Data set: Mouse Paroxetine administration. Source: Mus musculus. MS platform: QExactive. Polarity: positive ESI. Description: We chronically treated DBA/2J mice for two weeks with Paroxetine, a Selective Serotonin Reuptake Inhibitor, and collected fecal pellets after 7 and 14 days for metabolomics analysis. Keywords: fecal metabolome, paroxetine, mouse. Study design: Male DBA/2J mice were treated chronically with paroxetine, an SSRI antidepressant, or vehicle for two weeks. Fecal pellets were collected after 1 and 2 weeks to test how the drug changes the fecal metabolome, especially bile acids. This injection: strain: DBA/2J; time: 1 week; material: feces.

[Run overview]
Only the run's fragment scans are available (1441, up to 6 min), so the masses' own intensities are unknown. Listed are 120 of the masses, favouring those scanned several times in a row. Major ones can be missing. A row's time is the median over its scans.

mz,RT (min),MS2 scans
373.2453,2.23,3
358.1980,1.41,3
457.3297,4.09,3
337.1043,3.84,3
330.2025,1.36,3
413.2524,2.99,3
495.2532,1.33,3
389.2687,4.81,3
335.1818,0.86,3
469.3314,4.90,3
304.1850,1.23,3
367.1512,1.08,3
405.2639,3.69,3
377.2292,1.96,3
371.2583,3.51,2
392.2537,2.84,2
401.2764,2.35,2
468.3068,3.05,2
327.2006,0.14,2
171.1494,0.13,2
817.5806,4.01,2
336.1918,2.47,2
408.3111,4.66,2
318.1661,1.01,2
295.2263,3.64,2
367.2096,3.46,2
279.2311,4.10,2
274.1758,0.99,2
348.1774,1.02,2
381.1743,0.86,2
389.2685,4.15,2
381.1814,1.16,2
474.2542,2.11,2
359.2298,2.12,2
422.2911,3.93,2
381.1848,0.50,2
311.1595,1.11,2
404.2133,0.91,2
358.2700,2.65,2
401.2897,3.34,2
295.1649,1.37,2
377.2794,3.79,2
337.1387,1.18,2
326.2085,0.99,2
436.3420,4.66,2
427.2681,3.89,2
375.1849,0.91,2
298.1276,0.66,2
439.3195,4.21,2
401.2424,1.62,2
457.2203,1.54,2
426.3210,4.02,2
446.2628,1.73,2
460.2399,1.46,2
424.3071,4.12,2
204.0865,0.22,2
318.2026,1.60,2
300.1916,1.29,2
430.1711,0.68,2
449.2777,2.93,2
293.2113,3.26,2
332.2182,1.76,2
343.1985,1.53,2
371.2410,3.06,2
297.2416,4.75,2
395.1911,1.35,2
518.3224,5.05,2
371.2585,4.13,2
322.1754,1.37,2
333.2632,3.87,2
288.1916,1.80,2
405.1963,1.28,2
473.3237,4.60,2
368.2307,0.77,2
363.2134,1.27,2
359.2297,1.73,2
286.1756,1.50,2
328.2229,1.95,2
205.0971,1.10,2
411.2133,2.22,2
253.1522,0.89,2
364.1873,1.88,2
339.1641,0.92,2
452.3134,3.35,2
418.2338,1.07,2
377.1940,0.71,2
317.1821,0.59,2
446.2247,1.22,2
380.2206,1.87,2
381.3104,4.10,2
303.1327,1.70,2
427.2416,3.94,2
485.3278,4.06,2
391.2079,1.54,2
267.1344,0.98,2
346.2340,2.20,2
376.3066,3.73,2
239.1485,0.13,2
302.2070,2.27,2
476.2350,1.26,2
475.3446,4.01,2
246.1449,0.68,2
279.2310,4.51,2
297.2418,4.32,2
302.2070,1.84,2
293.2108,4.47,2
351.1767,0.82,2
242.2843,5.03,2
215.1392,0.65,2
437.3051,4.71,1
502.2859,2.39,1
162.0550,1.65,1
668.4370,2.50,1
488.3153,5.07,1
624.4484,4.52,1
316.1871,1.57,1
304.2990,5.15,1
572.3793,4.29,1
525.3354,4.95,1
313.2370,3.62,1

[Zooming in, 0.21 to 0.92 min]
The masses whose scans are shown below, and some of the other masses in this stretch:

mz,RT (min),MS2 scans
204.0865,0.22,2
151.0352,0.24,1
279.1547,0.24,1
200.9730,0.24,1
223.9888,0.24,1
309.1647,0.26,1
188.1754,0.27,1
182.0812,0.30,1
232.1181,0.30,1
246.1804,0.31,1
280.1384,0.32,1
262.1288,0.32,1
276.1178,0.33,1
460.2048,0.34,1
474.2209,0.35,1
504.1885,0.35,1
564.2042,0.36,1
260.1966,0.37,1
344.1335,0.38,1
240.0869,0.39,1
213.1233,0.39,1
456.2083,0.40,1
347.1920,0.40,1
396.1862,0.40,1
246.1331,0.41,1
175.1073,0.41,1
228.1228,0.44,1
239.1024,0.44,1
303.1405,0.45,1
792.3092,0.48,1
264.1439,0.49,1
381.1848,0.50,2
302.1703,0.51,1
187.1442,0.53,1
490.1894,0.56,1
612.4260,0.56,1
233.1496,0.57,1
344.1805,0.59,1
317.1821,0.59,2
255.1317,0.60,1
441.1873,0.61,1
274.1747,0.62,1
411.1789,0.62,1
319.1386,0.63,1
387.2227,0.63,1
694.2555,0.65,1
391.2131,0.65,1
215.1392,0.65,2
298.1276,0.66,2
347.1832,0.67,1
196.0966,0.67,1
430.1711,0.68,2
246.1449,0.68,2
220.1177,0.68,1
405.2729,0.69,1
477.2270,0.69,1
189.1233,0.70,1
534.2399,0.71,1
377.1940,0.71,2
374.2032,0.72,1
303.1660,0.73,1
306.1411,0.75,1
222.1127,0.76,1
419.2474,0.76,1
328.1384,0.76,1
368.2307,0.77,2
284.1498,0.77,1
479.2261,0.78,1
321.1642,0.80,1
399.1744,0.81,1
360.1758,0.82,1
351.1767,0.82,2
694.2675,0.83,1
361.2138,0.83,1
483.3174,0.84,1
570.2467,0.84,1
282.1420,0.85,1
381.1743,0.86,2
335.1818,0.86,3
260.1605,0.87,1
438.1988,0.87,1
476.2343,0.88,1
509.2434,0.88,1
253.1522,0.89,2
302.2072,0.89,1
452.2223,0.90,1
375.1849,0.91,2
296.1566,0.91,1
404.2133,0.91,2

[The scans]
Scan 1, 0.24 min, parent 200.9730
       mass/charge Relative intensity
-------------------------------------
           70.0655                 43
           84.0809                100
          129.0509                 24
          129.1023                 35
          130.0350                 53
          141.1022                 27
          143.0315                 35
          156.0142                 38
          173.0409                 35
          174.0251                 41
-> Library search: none. No formula scored well.

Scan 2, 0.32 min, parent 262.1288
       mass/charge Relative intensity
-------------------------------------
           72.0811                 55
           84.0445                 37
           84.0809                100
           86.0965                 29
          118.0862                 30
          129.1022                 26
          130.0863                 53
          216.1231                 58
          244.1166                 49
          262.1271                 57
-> Composition C11H20NO6+; not identified further. Estimated probability 0.96. Class: Carboxylic acids and derivatives. A better scan would help confirm this.

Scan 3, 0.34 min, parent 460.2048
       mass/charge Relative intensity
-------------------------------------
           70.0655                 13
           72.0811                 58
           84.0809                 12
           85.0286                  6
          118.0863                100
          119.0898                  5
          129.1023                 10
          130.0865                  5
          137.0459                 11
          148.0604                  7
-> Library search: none. No formula scored well. Small ions: 137.0459 C5H5N4O+, 118.0863 C5H12NO2+, 84.0809 C5H10N+, 72.0811 C4H10N+, 70.0655 C4H8N+.

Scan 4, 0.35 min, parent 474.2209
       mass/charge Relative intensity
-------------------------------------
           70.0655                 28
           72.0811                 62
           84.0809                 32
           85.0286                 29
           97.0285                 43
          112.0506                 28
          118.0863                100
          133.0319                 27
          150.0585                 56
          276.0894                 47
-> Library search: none. No formula scored well. Small ions: 118.0863 C5H12NO2+, 97.0285 C5H5O2+, 85.0286 C4H5O2+, 84.0809 C5H10N+, 72.0811 C4H10N+. Often a marker: 84.0809 (lysine or pipecolate immonium); isomers are possible.

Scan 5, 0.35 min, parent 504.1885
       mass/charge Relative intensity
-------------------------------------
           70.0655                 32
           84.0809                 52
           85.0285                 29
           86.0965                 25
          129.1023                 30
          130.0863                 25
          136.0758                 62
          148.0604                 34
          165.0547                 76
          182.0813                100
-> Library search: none. No formula scored well. Small ions: 136.0758 C8H10NO+, 129.1023 C6H13N2O+, 85.0285 C4H5O2+, 84.0809 C5H10N+, 70.0655 C4H8N+. Often a marker: 136.0758 (tyrosine immonium), 84.0809 (lysine or pipecolate immonium), 70.0655 (proline immonium); isomers are possible.

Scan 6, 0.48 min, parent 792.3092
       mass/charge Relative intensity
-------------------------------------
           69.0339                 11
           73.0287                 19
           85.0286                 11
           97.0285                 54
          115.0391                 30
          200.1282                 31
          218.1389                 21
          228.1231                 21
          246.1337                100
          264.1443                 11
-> Peaks explained: 246.1337 C11H20NO5+, 228.1231 C11H18NO4+, 218.1389 C10H20NO4+, 200.1282 C10H18NO3+, 115.0391 C5H7O3+, 97.0285 C5H5O2+. Best ion formula, uncertain: C31H54NO22+. Estimated probability 0.54.

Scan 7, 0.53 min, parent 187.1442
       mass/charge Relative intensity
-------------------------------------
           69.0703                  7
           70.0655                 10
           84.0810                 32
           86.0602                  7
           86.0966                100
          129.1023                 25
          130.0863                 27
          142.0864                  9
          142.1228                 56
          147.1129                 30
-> Best ion formula, uncertain: C9H19N2O2+. Possibly formed in the source. Estimated probability 0.78.

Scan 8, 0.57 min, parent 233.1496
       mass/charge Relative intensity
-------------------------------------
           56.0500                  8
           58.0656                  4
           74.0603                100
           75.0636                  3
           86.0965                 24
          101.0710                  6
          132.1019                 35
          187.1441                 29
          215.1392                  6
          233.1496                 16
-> Assigned product ions: 215.1392 C10H19N2O3+, 187.1441 C9H19N2O2+, 132.1019 C6H14NO2+, 86.0965 C5H12N+, 74.0603 C3H8NO+, 56.0500 C3H6N+. Composition C10H21N2O4+; not identified further. Estimated probability 1.00. Class: Carboxylic acids and derivatives.

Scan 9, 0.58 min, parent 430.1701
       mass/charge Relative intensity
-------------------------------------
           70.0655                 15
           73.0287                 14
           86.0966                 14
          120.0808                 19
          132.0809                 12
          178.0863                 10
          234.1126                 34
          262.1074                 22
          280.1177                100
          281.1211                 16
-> Likely formula C19H27NO10 ([M+H]+, ion C19H28NO10+). Estimated probability 0.97.

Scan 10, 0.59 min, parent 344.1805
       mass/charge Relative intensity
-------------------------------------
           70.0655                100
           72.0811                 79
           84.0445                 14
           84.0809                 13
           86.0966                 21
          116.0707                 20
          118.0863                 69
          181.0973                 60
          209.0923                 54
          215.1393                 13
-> Fragments: 181.0973 C9H13N2O2+, 118.0863 C5H12NO2+, 72.0811 C4H10N+, 70.0655 C4H8N+. Likely formula C15H25N3O6 ([M+H]+, ion C15H26N3O6+). Estimated probability 0.95.
Candidates for C15H25N3O6 [M+H]+, with the chance of each: Glu-Pro-Val, CC(C)C(NC(=O)C1CCCN1C(=O)C(N)CCC(=O)O)C(=O)O 0.25; Glu-Val-Pro, CC(C)C(NC(=O)C(N)CCC(=O)O)C(=O)N1CCCC1C(=O)O 0.12; not listed 0.63

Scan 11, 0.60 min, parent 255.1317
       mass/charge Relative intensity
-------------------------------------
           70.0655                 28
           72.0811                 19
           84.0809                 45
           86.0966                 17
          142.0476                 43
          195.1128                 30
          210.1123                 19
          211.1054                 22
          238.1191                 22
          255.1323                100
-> Assigned ions: 142.0476 C4H9NNaO3+, 84.0809 C5H10N+. Likely formula C10H20N2O4 ([M+Na]+, ion C10H20N2NaO4+). Estimated probability 0.91. Class: Carboxylic acids and derivatives.

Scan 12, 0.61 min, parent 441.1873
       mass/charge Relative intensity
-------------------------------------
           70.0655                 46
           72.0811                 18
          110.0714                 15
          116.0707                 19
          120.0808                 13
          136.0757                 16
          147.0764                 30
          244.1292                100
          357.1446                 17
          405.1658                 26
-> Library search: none. Formula candidates: C21H25N6O5+ 0.34. Losses from the precursor: 2 H2O to 405.1658. Small ions: 147.0764 C5H11N2O3+, 116.0707 C5H10NO2+, 110.0714 C5H8N3+, 72.0811 C4H10N+, 70.0655 C4H8N+. Often a marker: 70.0655 (proline immonium); isomers are possible.

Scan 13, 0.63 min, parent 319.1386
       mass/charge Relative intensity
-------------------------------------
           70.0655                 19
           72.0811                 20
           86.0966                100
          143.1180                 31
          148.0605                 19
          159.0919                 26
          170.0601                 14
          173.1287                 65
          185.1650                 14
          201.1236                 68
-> Best ion formula, uncertain: C15H19N4O4+. The call may need more than this one scan. Estimated probability 0.54.

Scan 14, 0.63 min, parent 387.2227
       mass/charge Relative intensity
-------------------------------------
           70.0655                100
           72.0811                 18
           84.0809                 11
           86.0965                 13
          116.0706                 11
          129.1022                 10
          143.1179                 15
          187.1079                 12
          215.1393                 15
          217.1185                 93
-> Fragment formulas: 217.1185 C9H17N2O4+, 70.0655 C4H8N+. Likely formula C17H30N4O6 ([M+H]+, ion C17H31N4O6+). Estimated probability 0.98. Class: Polypeptides.
Candidates for C17H30N4O6 [M+H]+, with the chance of each: CCC(C)C(NC(=O)CN)C(=O)N1CCCC1C(=O)NC(C(=O)O)C(C)O (in silico) 0.07; CC(C)CC(NC(=O)CN)C(=O)N1CCCC1C(=O)NC(C(=O)O)C(C)O (in silico) 0.03; not listed 0.90

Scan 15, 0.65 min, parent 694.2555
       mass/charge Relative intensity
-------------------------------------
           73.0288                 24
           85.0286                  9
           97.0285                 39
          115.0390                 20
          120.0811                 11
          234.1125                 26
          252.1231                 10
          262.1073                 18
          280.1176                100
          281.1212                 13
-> Fragments: 280.1176 C14H18NO5+, 234.1125 C13H16NO3+, 97.0285 C5H5O2+, 73.0288 C3H5O2+. Level 4: C29H44NO18+.

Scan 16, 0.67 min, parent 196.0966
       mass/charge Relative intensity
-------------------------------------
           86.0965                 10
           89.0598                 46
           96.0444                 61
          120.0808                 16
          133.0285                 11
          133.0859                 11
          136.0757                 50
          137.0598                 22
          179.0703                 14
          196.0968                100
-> Fragment formulas: 179.0703 C10H11O3+, 137.0598 C8H9O2+, 136.0757 C8H10NO+, 133.0285 C8H5O2+, 96.0444 C5H6NO+, 89.0598 C4H9O2+. Composition C10H14NO3+; not identified further. Estimated probability 0.92.

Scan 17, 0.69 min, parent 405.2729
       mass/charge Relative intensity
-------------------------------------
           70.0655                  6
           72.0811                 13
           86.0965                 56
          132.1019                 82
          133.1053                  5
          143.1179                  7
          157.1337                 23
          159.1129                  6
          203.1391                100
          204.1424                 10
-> Fragments: 203.1391 C9H19N2O3+, 157.1337 C8H17N2O+, 132.1019 C6H14NO2+, 86.0965 C5H12N+. Composition C18H37N4O6+; not identified further. Estimated probability 0.93.

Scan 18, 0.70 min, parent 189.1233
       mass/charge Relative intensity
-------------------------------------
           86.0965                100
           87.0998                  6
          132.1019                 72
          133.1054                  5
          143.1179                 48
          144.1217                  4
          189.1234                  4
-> Peaks explained: 143.1179 C7H15N2O+, 132.1019 C6H14NO2+, 86.0965 C5H12N+. Likely formula C8H16N2O3 ([M+H]+, ion C8H17N2O3+). Estimated probability 0.97. Class: Carboxylic acids and derivatives.
Candidates for C8H16N2O3 [M+H]+, with the chance of each: Gly-Ile, CCC(C)C(NC(=O)CN)C(=O)O 0.15; Gly-Leu, CC(C)CC(NC(=O)CN)C(=O)O 0.12; not listed 0.73

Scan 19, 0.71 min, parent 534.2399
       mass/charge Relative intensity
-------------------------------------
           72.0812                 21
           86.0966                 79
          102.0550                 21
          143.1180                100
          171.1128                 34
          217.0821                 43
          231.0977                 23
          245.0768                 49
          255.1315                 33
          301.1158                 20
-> Assigned product ions: 245.0768 C9H13N2O6+, 143.1180 C7H15N2O+, 86.0966 C5H12N+. Likely formula C21H35N5O11 ([M+H]+, ion C21H36N5O11+). Estimated probability 0.99. Class: Polypeptides.

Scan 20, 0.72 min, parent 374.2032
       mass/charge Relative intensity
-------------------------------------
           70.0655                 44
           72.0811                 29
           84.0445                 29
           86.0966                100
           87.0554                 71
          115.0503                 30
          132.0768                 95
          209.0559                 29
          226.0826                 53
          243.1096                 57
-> Fragments: 243.1096 C9H15N4O4+, 132.0768 C4H10N3O2+, 87.0554 C3H7N2O+, 86.0966 C5H12N+. Likely formula C15H27N5O6 ([M+H]+, ion C15H28N5O6+). Estimated probability 0.99. Class: Polypeptides.
Candidates for C15H27N5O6 [M+H]+, with the chance of each: Asn-Gln-Ile, CCC(C)C(NC(=O)C(CCC(N)=O)NC(=O)C(N)CC(N)=O)C(=O)O 0.09; Asn-Gln-Leu, CC(C)CC(NC(=O)C(CCC(N)=O)NC(=O)C(N)CC(N)=O)C(=O)O 0.07; not listed 0.84

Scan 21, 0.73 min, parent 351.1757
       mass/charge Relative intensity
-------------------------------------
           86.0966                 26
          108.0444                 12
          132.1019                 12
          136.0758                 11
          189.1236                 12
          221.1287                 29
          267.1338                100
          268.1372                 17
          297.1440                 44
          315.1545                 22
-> Assigned product ions: 297.1440 C14H21N2O5+, 267.1338 C13H19N2O4+. Likely formula C14H26N2O8 ([M+H]+, ion C14H27N2O8+). Estimated probability 0.87.
Candidates for C14H26N2O8 [M+H]+, with the chance of each: CC(C)CC(NC(=O)CNCC(=O)C(O)C(O)C(O)CO)C(=O)O (in silico) 0.10; CCC(C)C(NC(=O)CNCC(=O)C(O)C(O)C(O)CO)C(=O)O (in silico) 0.03; not listed 0.87

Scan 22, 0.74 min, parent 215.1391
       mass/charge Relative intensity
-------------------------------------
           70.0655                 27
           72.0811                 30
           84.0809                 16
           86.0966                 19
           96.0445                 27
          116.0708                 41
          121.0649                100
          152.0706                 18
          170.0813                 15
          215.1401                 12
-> Peaks explained: 121.0649 C8H9O+, 116.0708 C5H10NO2+. Composition C10H19N2O3+; not identified further. Estimated probability 0.99. Class: Carboxylic acids and derivatives.

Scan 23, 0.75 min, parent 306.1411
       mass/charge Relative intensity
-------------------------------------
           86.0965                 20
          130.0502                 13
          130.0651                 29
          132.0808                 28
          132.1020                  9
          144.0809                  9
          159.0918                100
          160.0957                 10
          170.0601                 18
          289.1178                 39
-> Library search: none. No formula scored well. Small ions: 132.1020 C6H14NO2+, 132.0808 C9H10N+, 130.0502 C5H8NO3+, 86.0965 C5H12N+. Often a marker: 86.0965 (leucine or isoleucine immonium); isomers are possible.

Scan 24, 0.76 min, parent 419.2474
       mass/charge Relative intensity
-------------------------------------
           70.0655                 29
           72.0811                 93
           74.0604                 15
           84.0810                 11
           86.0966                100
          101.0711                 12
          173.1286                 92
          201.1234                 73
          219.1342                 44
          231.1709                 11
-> Fragments: 86.0966 C5H12N+, 72.0811 C4H10N+. Likely formula C18H34N4O7 ([M+H]+, ion C18H35N4O7+). Estimated probability 0.94.

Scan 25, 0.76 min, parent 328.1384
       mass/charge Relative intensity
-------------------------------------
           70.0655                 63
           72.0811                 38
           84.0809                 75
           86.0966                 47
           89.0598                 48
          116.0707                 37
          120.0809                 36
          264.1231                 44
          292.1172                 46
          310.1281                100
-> Peaks explained: 310.1281 C15H20NO6+, 89.0598 C4H9O2+, 84.0809 C5H10N+, 70.0655 C4H8N+. Composition C15H22NO7+; not identified further. Estimated probability 0.97.

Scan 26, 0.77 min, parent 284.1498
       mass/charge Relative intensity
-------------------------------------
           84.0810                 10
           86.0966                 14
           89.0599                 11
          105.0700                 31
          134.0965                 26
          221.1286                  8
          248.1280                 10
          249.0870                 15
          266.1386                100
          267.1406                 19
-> Fragment formulas: 266.1386 C14H20NO4+, 134.0965 C9H12N+, 105.0700 C8H9+, 86.0966 C5H12N+. Likely formula C14H21NO5 ([M+H]+, ion C14H22NO5+). Estimated probability 0.98.

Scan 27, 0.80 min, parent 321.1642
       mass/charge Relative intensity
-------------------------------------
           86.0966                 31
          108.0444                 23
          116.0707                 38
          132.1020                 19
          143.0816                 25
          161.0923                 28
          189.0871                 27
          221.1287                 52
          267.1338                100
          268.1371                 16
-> Fragment formulas: 267.1338 C13H19N2O4+, 221.1287 C12H17N2O2+, 189.0871 C7H13N2O4+, 161.0923 C6H13N2O3+, 116.0707 C5H10NO2+, 86.0966 C5H12N+. Likely formula C13H24N2O7 ([M+H]+, ion C13H25N2O7+). Estimated probability 0.93.

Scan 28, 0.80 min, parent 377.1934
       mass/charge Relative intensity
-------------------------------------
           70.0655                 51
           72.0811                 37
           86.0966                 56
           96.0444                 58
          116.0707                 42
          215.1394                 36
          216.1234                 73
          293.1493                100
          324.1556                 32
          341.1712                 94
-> Fragment formulas: 341.1712 C16H25N2O6+, 293.1493 C15H21N2O4+, 216.1234 C10H18NO4+. Likely formula C16H28N2O8 ([M+H]+, ion C16H29N2O8+). Estimated probability 0.72.

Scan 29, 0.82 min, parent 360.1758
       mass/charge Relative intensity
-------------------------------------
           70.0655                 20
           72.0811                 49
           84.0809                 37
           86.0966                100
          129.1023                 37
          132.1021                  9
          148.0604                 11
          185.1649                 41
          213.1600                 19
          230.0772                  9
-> Best ion formula, uncertain: C15H26N3O7+. Estimated probability 0.50.

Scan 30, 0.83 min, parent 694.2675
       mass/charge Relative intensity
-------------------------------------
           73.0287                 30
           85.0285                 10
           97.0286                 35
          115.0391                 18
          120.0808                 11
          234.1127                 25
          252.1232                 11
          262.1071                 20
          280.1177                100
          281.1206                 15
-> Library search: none. Formula candidates: C28H44N3O17+ 0.26. Small ions: 115.0391 C5H7O3+, 97.0286 C5H5O2+, 85.0285 C4H5O2+, 73.0287 C3H5O2+.

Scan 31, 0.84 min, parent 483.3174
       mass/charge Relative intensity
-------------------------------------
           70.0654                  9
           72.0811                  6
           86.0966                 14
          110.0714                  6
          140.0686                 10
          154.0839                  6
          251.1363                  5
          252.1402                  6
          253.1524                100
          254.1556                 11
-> Assigned product ions: 253.1524 C11H22N2NaO3+, 86.0966 C5H12N+. Best ion formula, uncertain: C22H44N4NaO6+. Estimated probability 0.88. Class: Carboxylic acids and derivatives.

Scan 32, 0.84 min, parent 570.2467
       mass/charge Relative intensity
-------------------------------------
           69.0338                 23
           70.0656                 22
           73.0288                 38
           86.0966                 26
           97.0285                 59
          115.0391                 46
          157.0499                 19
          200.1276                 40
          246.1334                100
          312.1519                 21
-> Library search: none. No formula scored well. Small ions: 115.0391 C5H7O3+, 97.0285 C5H5O2+, 86.0966 C5H12N+, 73.0288 C3H5O2+, 69.0338 C4H5O+. Often a marker: 86.0966 (leucine or isoleucine immonium); isomers are possible.

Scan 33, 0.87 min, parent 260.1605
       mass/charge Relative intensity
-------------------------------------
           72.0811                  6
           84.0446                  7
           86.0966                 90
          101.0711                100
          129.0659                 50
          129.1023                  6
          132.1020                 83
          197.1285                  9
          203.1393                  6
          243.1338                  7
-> Likely formula C11H21N3O4 ([M+H]+, ion C11H22N3O4+). Estimated probability 1.00.

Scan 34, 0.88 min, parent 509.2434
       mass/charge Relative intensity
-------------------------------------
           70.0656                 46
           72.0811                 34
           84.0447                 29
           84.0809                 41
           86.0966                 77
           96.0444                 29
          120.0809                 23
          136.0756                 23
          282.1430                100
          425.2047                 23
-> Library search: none. No formula scored well. Small ions: 96.0444 C5H6NO+, 86.0966 C5H12N+, 84.0809 C5H10N+, 72.0811 C4H10N+, 70.0656 C4H8N+. Often a marker: 86.0966 (leucine or isoleucine immonium), 84.0809 (lysine or pipecolate immonium), 70.0656 (proline immonium); isomers are possible.

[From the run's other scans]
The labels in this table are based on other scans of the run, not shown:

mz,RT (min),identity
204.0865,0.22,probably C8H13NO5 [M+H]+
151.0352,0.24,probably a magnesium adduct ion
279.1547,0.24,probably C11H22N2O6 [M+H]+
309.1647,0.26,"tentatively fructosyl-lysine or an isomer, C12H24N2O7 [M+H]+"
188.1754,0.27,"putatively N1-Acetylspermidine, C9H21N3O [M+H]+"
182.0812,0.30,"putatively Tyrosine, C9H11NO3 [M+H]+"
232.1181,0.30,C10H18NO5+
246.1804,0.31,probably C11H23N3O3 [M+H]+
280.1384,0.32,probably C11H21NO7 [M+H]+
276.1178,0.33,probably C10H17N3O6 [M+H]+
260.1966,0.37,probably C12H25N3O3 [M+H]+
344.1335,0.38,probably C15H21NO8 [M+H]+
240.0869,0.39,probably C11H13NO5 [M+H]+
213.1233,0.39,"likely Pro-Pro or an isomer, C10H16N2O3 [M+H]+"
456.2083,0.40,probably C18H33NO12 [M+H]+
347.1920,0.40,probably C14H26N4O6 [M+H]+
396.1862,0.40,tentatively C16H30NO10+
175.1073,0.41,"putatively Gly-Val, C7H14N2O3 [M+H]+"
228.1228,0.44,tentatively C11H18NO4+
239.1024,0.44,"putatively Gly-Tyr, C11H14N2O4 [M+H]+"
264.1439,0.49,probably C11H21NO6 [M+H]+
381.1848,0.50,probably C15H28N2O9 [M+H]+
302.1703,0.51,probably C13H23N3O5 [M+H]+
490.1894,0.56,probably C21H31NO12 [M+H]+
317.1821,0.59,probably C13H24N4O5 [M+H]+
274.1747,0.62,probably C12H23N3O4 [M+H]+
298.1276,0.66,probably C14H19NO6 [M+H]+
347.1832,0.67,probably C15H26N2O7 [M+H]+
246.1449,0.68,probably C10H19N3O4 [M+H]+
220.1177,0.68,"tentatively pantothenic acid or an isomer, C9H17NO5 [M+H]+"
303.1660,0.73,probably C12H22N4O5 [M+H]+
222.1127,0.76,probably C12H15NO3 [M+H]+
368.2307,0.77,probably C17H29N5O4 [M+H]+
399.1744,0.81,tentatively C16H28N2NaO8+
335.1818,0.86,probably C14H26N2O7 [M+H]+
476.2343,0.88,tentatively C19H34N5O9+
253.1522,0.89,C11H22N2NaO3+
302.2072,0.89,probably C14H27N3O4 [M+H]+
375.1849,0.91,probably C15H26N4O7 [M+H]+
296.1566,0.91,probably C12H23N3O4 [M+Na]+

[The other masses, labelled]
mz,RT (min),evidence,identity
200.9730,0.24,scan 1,unlabelled
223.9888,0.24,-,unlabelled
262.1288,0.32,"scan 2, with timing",probably [M+H-H2O]+ of the molecule that gives 280.1384 (C11H21NO7)
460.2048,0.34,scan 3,unlabelled
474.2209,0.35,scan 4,unlabelled
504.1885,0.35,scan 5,unlabelled
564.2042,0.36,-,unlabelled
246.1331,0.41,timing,probably [M+H-H2O]+ of the molecule that gives 264.1439 (C11H21NO6)
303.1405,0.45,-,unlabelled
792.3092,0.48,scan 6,tentatively C31H54NO22+
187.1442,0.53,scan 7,tentatively C9H19N2O2+
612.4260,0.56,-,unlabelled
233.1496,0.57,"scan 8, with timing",probably [M+H]+ of the molecule that gives 255.1317 (C10H20N2O4)
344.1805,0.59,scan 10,probably C15H25N3O6 [M+H]+
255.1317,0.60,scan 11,probably C10H20N2O4 [M+Na]+
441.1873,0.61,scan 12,unlabelled
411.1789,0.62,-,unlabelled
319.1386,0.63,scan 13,tentatively C15H19N4O4+
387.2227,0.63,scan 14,probably C17H30N4O6 [M+H]+
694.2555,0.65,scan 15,C29H44NO18+
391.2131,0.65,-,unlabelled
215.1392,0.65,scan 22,C10H19N2O3+
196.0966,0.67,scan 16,C10H14NO3+
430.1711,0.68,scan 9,probably C19H27NO10 [M+H]+
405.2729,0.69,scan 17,C18H37N4O6+
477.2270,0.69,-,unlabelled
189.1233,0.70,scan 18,probably C8H16N2O3 [M+H]+
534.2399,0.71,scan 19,probably C21H35N5O11 [M+H]+
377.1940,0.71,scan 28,probably C16H28N2O8 [M+H]+
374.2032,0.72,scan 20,probably C15H27N5O6 [M+H]+
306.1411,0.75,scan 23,unlabelled
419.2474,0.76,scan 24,probably C18H34N4O7 [M+H]+
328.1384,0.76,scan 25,C15H22NO7+
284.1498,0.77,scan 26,probably C14H21NO5 [M+H]+
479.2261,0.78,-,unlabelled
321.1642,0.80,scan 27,probably C13H24N2O7 [M+H]+
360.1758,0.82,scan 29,tentatively C15H26N3O7+
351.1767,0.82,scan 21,probably C14H26N2O8 [M+H]+
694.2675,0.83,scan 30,unlabelled
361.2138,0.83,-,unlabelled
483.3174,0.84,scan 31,tentatively C22H44N4NaO6+
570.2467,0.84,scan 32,unlabelled
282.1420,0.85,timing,probably [M+Na]+ of the molecule that gives 260.1605 (C11H21N3O4)
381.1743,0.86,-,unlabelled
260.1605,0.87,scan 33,probably C11H21N3O4 [M+H]+
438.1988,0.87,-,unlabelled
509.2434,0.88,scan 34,unlabelled
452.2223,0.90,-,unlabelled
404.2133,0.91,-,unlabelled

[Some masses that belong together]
- At 0.32 min, 2 masses probably come from one molecule, C11H21NO7: 280.1384 [M+H]+ and 262.1288 [M+H-H2O]+.
- At 0.49 min, 2 masses probably come from one molecule, C11H21NO6: 264.1439 [M+H]+ and 246.1331 [M+H-H2O]+.
- At 0.60 min, 2 masses probably come from one molecule, C10H20N2O4: 255.1317 [M+Na]+ and 233.1496 [M+H]+.
- At 0.87 min, 2 masses probably come from one molecule, C11H21N3O4: 260.1605 [M+H]+ and 282.1420 [M+Na]+.